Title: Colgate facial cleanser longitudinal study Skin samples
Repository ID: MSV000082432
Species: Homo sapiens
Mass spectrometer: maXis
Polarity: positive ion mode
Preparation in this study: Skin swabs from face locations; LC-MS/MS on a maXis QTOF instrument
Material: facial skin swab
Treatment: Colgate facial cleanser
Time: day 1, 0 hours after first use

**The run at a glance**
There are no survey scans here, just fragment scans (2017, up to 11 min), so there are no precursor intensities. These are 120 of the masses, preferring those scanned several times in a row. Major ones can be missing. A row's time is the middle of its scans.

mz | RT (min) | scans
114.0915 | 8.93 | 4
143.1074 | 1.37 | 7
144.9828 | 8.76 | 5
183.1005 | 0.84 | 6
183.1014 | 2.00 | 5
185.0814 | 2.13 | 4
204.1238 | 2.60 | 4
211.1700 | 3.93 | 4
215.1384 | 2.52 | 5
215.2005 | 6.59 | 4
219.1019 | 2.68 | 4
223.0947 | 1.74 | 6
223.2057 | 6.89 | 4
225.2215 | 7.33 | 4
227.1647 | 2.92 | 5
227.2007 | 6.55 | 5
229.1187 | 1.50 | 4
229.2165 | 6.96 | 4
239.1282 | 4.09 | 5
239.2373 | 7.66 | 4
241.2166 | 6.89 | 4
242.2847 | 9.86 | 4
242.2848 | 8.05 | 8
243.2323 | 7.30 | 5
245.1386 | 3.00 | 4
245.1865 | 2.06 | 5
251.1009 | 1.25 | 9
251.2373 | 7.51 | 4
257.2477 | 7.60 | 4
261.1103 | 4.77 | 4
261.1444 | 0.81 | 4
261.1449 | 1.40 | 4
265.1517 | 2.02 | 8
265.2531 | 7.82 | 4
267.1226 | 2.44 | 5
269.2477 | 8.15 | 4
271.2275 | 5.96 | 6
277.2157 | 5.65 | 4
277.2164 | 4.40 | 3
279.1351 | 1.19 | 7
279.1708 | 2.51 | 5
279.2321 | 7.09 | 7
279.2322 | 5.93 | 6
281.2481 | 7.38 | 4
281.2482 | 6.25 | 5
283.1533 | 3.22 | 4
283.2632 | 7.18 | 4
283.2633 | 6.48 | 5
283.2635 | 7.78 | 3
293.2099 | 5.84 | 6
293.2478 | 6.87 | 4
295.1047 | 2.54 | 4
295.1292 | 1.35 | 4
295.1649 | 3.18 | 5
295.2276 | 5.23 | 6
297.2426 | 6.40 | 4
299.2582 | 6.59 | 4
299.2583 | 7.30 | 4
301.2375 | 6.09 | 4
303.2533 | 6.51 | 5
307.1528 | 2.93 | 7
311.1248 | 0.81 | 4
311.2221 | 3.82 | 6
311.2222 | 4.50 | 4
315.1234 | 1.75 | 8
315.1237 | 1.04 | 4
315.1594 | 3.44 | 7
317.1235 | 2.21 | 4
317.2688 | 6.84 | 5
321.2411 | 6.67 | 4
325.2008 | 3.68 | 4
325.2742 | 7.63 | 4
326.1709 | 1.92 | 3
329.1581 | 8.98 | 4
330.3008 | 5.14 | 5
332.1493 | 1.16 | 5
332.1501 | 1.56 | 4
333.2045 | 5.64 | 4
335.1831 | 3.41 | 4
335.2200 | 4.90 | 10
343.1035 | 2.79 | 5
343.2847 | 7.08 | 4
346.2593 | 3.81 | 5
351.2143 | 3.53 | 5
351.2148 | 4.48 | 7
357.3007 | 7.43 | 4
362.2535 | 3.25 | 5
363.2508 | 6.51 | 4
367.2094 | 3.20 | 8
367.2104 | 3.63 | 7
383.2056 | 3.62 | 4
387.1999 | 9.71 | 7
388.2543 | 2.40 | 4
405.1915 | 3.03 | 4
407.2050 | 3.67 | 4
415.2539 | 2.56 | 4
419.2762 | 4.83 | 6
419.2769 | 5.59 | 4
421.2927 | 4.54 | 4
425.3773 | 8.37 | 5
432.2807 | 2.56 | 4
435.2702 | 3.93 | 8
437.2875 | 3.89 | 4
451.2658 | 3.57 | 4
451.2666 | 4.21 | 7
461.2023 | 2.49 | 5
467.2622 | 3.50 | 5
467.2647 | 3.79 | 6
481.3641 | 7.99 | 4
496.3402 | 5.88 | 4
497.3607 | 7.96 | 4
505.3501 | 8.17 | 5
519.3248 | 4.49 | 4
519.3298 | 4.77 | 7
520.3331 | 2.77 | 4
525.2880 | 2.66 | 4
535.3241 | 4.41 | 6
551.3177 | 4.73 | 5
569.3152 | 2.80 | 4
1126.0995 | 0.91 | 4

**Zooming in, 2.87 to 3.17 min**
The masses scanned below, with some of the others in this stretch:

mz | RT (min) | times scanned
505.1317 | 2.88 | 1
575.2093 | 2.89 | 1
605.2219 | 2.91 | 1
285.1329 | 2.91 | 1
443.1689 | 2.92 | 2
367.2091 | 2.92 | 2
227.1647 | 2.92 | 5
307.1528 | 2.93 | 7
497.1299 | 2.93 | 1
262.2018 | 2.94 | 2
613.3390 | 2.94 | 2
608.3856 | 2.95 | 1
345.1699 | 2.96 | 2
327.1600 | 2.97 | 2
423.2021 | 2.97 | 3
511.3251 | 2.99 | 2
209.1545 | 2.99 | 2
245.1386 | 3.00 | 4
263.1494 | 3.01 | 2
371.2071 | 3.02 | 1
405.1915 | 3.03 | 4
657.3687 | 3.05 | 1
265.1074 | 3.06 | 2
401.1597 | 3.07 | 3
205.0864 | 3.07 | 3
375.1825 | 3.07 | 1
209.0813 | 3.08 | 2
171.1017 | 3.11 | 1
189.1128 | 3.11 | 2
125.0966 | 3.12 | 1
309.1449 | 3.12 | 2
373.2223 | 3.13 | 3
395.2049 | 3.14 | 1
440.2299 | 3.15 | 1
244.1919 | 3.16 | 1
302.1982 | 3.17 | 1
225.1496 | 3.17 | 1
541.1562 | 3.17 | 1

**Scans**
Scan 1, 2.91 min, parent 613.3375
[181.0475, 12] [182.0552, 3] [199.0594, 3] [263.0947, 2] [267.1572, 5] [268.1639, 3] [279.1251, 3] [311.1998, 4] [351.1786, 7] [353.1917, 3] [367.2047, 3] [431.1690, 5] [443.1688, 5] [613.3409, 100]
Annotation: Best ion formula, uncertain: C26H54NaO14+. Another ion of the same compound would help confirm this.

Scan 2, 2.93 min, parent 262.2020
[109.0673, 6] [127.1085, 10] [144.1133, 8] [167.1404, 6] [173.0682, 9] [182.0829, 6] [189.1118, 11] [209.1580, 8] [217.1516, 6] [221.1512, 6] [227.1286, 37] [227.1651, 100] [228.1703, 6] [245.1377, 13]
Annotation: Likely formula C13H24O4 ([M+NH4]+, ion C13H28NO4+). This scan alone may not settle the call. Estimated probability 0.92.
Fragment ions: 189.1118: C9H17O4+ | 227.1651: C13H23O3+

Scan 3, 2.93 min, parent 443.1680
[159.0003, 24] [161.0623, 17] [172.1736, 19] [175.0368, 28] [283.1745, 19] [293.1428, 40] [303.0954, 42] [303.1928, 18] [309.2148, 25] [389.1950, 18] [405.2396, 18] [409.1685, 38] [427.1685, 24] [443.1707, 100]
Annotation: Best ion formula, uncertain: C22H28NaO8+. This scan alone may not settle the call. Some main peaks are unassigned, so the spectrum may be mixed.

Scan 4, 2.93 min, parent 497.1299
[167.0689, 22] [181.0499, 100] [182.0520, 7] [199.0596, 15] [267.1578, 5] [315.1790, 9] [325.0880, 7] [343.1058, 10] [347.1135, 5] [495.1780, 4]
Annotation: Tentatively COc1cc(C(=O)OCC2OC(Oc3cc(C(=O)O)ccc3O)C(O)C(O)C2O)cc(OC)c1O or a related isomer (C22H24O13, [M+H]+). Estimated probability 0.52. Likely class: Tannins. This scan alone may not settle the call.
Fragment ions: 167.0689: C9H11O3+ | 181.0499: C9H9O4+ | 199.0596: C9H11O5+ | 347.1135: C18H19O7+

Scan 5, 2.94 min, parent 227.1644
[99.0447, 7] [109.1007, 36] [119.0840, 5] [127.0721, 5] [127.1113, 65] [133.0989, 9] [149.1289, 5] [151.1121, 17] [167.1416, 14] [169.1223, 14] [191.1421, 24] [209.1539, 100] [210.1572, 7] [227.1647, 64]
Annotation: Appears at about the same time as scan 2, and the two masses fit one molecule, C13H24O4, as [M+NH4]+ there and [M+H-H2O]+ here. That would make the ion C13H23O3+.
Fragment ions: 99.0447: C5H7O2+ | 109.1007: C8H13+ | 119.0840: C9H11+ | 127.1113: C8H15O+ | 151.1121: C10H15O+ | 167.1416: C11H19O+ | 169.1223: C10H17O2+ | 191.1421: C13H19O+ | 209.1539: C13H21O2+ | 227.1647: precursor

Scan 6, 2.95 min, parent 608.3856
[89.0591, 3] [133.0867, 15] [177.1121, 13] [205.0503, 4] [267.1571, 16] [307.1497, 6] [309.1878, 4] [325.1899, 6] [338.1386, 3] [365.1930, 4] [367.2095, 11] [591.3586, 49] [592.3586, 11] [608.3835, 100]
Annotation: [M+NH4]+ of C26H54O14: HO-PEG13-OH, OCCOCCOCCOCCOCCOCCOCCOCCOCCOCCOCCOCCOCCO. This scan alone may not settle the call. Estimated probability 0.93.
Fragment ions: 89.0591: C4H9O2+ | 133.0867: C6H13O3+ | 177.1121: C8H17O4+ | 205.0503: C11H9O4+ | 267.1571: C15H23O4+ | 309.1878: C14H29O7+ | 591.3586: C26H55O14+ | 608.3835: precursor
Chance of each structure for C26H54O14 [M+NH4]+: HO-PEG13-OH, OCCOCCOCCOCCOCCOCCOCCOCCOCCOCCOCCOCCOCCO: 93% | something else: 7%

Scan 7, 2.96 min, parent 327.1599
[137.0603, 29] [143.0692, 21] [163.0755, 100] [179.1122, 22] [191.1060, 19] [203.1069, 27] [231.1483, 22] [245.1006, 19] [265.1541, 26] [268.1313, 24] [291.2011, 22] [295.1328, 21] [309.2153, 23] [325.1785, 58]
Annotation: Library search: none. No formula scored well. Mass differences fit CH4O to 295.1328.

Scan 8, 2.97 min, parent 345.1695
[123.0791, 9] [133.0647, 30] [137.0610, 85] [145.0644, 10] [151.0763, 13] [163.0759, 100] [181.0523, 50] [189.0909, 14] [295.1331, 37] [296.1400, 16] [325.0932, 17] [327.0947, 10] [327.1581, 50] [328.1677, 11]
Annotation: Tentatively Secoisolariciresinol, COc1cc(CC(CO)C(CO)Cc2ccc(O)c(OC)c2)ccc1O (C20H26O6, [M+H-H2O]+). Estimated probability 0.56. Likely class: Dibenzylbutane lignans.
Fragment ions: 123.0791: C8H11O+ | 133.0647: C9H9O+ | 145.0644: C10H9O+ | 151.0763: C9H11O2+ | 163.0759: C10H11O2+ | 189.0909: C12H13O2+ | 295.1331: C19H19O3+ | 327.1581: C20H23O4+
Chance of each structure: Secoisolariciresinol, COc1cc(CC(CO)C(CO)Cc2ccc(O)c(OC)c2)ccc1O as [M+H-H2O]+: 56% | 3,4-Divanillyltetrahydrofuran, COc1cc(CC2COCC2Cc2ccc(O)c(OC)c2)ccc1O as [M+H]+: 20% | something else: 24%

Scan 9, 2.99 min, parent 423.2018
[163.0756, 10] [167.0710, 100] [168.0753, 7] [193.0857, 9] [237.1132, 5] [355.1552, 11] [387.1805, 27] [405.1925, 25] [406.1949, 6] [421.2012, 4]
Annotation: Tentatively 5,5'-Dimethoxysecoisolariciresinol, COc1cc(CC(CO)C(CO)Cc2cc(OC)c(O)c(OC)c2)cc(OC)c1O (C22H30O8, [M+H]+). Estimated probability 0.56. Likely class: Dibenzylbutane lignans.
Fragment ions: 163.0756: C10H11O2+ | 167.0710: C9H11O3+ | 193.0857: C11H13O3+ | 237.1132: C13H17O4+ | 355.1552: C21H23O5+ | 387.1805: C22H27O6+ | 405.1925: C22H29O7+
Chance of each structure for C22H30O8 [M+H]+: 5,5'-Dimethoxysecoisolariciresinol, COc1cc(CC(CO)C(CO)Cc2cc(OC)c(O)c(OC)c2)cc(OC)c1O: 56% | something else: 44%

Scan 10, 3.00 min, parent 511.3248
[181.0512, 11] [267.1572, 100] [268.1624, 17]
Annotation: Comes out with scan 2, and the two masses fit one molecule, C13H24O4, as [M+NH4]+ there and [2M+Na]+ here. The ion is then C26H48NaO8+.

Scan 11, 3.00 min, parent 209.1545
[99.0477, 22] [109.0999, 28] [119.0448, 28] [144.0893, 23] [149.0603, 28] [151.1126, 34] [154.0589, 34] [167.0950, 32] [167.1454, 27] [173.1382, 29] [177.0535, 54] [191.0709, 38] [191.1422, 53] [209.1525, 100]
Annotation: Best ion formula, uncertain: C13H21O2+.

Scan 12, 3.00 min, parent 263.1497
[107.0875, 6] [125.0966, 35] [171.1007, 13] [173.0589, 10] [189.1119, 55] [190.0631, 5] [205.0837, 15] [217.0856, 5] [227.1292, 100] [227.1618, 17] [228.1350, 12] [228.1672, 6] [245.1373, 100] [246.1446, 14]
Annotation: Likely formula C12H22O6 ([M+H]+, ion C12H23O6+). Estimated probability 0.97. Likely class: Hydroxy acids and derivatives.
Fragment ions: 125.0966: C8H13O+ | 171.1007: C9H15O3+ | 189.1119: C9H17O4+ | 227.1292: C12H19O4+ | 245.1373: C12H21O5+

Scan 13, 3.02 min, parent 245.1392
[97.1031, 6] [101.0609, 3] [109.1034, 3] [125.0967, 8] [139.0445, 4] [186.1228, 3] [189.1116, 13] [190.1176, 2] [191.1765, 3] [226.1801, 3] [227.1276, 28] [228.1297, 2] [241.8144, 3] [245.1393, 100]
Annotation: Elutes with scan 12, and the two masses fit one molecule, C12H22O6, as [M+H]+ there and [M+H-H2O]+ here. So this ion is probably C12H21O5+.
Fragment ions: 101.0609: C5H9O2+ | 125.0967: C8H13O+ | 189.1116: C9H17O4+ | 227.1276: C12H19O4+ | 245.1393: precursor

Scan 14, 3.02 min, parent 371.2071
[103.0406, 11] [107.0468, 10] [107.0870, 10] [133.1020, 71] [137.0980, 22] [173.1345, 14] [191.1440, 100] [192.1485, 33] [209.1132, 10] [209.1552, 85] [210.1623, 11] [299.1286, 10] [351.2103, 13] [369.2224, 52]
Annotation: Best ion formula, uncertain: C19H31O7+.

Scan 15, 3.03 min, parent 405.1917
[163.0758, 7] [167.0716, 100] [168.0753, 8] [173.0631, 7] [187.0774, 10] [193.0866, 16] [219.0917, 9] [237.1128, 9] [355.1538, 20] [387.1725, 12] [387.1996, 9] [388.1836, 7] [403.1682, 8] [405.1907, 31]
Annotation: Likely formula C22H28O7 ([M+H]+, ion C22H29O7+).

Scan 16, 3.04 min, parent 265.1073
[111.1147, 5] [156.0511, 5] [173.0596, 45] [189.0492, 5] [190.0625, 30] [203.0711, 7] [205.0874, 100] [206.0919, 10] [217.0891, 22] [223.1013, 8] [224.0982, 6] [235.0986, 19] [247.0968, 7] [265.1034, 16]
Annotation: Ion formula C14H17O5+; adduct and structure open. This scan alone may not settle the call.

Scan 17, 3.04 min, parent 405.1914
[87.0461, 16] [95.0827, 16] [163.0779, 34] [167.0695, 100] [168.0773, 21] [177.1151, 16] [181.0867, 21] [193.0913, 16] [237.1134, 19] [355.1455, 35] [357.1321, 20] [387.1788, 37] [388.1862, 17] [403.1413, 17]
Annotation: Best ion formula, uncertain: C22H29O7+. Estimated probability 0.63.
Fragment ions: 167.0695: C9H11O3+ | 181.0867: C10H13O3+ | 237.1134: C13H17O4+ | 357.1321: C20H21O6+ | 387.1788: C22H27O6+

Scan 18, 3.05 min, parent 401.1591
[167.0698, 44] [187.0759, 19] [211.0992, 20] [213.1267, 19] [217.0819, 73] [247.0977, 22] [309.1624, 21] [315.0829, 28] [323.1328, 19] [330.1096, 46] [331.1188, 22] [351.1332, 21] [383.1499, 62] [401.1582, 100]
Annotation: Ion formula C22H25O7+; adduct and structure open. This scan alone may not settle the call. Some main peaks are unassigned, so the spectrum may be mixed.

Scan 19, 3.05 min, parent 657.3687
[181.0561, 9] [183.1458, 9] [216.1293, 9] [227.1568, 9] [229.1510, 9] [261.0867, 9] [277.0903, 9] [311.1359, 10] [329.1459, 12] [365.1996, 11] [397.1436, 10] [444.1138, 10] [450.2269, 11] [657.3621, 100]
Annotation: Best ion formula, uncertain: C28H58NaO15+. Another ion of the same compound would help confirm this.

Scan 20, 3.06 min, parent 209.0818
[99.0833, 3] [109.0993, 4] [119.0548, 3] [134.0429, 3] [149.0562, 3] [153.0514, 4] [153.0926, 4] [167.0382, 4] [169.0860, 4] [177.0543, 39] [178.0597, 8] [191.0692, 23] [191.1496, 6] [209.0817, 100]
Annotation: Likely formula C11H12O4 ([M+H]+, ion C11H13O4+). Estimated probability 0.83.
Fragment ions: 177.0543: C10H9O3+ | 191.0692: C11H11O3+ | 209.0817: precursor
Chance of each structure for C11H12O4 [M+H]+: Sinapaldehyde, COc1cc(C=CC=O)cc(OC)c1O: 4% | 3-(4-methoxycarbonylphenyl)propanoic acid, COC(=O)c1ccc(CCC(=O)O)cc1: 3% | COC(=O)C1=CC2OC1(C)C1(CC1)C2=O: 3% | something else: 90%

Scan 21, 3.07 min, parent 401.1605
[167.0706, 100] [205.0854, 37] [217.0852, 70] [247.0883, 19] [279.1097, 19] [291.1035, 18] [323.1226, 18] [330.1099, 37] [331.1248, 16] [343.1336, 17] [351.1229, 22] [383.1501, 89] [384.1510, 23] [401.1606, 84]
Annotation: Best ion formula, uncertain: C22H25O7+. Estimated probability 0.69. Likely class: Furanoid lignans.
Fragment ions: 167.0706: C9H11O3+ | 205.0854: C12H13O3+ | 217.0852: C13H13O3+ | 291.1035: C19H15O3+ | 351.1229: C21H19O5+ | 383.1501: C22H23O6+ | 401.1606: precursor

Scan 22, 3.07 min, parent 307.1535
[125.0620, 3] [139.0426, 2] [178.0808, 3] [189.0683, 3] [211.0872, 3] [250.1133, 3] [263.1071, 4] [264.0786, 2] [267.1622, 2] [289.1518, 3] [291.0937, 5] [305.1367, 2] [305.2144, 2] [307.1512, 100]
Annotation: Best ion formula, uncertain: C17H23O5+. This scan alone may not settle the call.

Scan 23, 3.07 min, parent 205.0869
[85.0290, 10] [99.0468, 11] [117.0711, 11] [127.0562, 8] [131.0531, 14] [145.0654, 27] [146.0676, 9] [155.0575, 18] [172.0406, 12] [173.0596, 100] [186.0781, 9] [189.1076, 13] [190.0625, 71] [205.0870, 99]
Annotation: Likely formula C12H12O3 ([M+H]+, ion C12H13O3+). This scan alone may not settle the call. Estimated probability 0.72.
Fragment ions: 85.0290: C4H5O2+ | 145.0654: C10H9O+ | 173.0596: C11H9O2+ | 205.0870: precursor

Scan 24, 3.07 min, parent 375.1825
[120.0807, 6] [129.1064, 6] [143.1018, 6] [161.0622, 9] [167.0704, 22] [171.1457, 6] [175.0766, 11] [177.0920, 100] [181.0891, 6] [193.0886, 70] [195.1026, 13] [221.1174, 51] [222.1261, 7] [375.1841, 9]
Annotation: Likely formula C21H26O6 ([M+H]+, ion C21H27O6+). This scan alone may not settle the call. Estimated probability 0.83.
Fragment ions: 167.0704: C9H11O3+ | 177.0920: C11H13O2+ | 195.1026: C11H15O3+ | 221.1174: C13H17O3+

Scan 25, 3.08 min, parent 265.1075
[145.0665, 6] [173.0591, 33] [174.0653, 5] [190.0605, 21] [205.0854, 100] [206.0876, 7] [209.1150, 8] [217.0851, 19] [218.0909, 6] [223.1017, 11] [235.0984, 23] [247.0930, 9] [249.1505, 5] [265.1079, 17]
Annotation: Ion formula C14H17O5+; adduct and structure open. This scan alone may not settle the call. Estimated probability 0.98.
Fragment ions: 173.0591: C11H9O2+ | 205.0854: C12H13O3+ | 217.0851: C13H13O3+ | 265.1079: precursor

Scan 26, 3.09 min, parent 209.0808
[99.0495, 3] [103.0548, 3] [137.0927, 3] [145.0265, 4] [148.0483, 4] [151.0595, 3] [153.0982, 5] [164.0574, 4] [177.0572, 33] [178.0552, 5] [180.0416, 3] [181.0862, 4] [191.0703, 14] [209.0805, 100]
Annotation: Ion formula C11H13O4+; adduct and structure open. This scan alone may not settle the call.

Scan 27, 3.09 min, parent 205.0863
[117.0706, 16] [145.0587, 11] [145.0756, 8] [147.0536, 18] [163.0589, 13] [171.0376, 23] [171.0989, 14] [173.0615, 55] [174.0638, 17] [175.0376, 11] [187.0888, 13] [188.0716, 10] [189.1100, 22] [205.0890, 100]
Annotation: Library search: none. No formula scored well. Mass differences fit H2S to 171.0989. Low-mass fragments fit 117.0706 C9H9+.

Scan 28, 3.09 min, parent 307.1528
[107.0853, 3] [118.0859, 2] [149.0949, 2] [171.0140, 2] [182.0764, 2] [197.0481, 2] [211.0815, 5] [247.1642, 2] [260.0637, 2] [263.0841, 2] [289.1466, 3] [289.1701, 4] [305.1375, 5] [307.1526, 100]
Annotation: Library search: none. No formula scored well. Low-mass fragments fit 118.0859 C5H12NO2+, 107.0853 C8H11+.

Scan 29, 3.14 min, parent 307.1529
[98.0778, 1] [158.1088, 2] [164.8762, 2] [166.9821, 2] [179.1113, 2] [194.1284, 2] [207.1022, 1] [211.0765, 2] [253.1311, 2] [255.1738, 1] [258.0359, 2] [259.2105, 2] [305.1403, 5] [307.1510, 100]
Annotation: Best ion formula, uncertain: C17H23O5+.

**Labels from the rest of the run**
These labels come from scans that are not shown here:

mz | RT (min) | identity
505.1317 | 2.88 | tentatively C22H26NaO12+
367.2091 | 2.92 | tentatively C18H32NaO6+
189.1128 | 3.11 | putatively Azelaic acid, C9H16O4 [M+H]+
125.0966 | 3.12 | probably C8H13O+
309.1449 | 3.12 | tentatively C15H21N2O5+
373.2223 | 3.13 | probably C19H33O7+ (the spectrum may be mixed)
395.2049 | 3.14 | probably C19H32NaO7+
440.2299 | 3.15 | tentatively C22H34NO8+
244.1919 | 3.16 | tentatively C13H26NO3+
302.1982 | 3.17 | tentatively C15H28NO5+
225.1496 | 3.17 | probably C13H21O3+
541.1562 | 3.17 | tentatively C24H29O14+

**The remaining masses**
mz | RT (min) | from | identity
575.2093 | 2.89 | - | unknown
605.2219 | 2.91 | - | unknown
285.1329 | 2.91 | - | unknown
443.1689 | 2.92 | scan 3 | tentatively C22H28NaO8+ (the spectrum may be mixed)
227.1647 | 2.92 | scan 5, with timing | probably [M+H-H2O]+ of the molecule that gives 262.2018 (C13H24O4)
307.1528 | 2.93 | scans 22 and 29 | tentatively C17H23O5+
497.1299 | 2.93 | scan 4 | tentatively COc1cc(C(=O)OCC2OC(Oc3cc(C(=O)O)ccc3O)C(O)C(O)C2O)cc(OC)c1O or an isomer, C22H24O13 [M+H]+
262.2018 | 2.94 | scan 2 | probably C13H24O4 [M+NH4]+
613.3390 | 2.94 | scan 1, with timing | probably [M+Na]+ of the molecule that gives 608.3856 (likely HO-PEG13-OH), usually a lab contaminant
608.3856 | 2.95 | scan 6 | likely HO-PEG13-OH, C26H54O14 [M+NH4]+, usually a lab contaminant
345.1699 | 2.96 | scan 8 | tentatively Secoisolariciresinol, C20H26O6 [M+H-H2O]+
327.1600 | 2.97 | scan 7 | unknown
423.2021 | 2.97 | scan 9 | tentatively 5,5'-Dimethoxysecoisolariciresinol, C22H30O8 [M+H]+
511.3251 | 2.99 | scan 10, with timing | probably [2M+Na]+ of the molecule that gives 262.2018 (C13H24O4)
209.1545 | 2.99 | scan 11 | tentatively C13H21O2+
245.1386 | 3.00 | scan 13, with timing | probably [M+H-H2O]+ of the molecule that gives 263.1494 (C12H22O6)
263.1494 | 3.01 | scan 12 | probably C12H22O6 [M+H]+
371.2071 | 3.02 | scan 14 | tentatively C19H31O7+
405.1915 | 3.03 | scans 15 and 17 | probably C22H28O7 [M+H]+
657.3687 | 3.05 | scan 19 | tentatively C28H58NaO15+, in a PEG-type series, so probably a contaminant
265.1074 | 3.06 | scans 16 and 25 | probably C14H17O5+
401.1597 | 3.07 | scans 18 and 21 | probably C22H25O7+ (the spectrum may be mixed)
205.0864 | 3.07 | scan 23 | probably C12H12O3 [M+H]+
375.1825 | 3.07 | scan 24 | probably C21H26O6 [M+H]+
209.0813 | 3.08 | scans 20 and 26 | probably C11H12O4 [M+H]+
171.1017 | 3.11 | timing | probably [M+H-H2O]+ of the molecule that gives 189.1128 (putatively Azelaic acid)

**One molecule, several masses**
- At 2.94 min, 3 masses probably come from one molecule, C13H24O4: 262.2018 [M+NH4]+, 227.1647 [M+H-H2O]+ and 511.3251 [2M+Na]+.
- At 2.95 min, 2 masses probably come from one molecule, likely HO-PEG13-OH (C26H54O14), usually a lab contaminant: 608.3856 [M+NH4]+ and 613.3390 [M+Na]+.
- At 3.01 min, 2 masses probably come from one molecule, C12H22O6: 263.1494 [M+H]+ and 245.1386 [M+H-H2O]+.
- At 3.11 min, 2 masses probably come from one molecule, putatively Azelaic acid (C9H16O4): 189.1128 [M+H]+ and 171.1017 [M+H-H2O]+.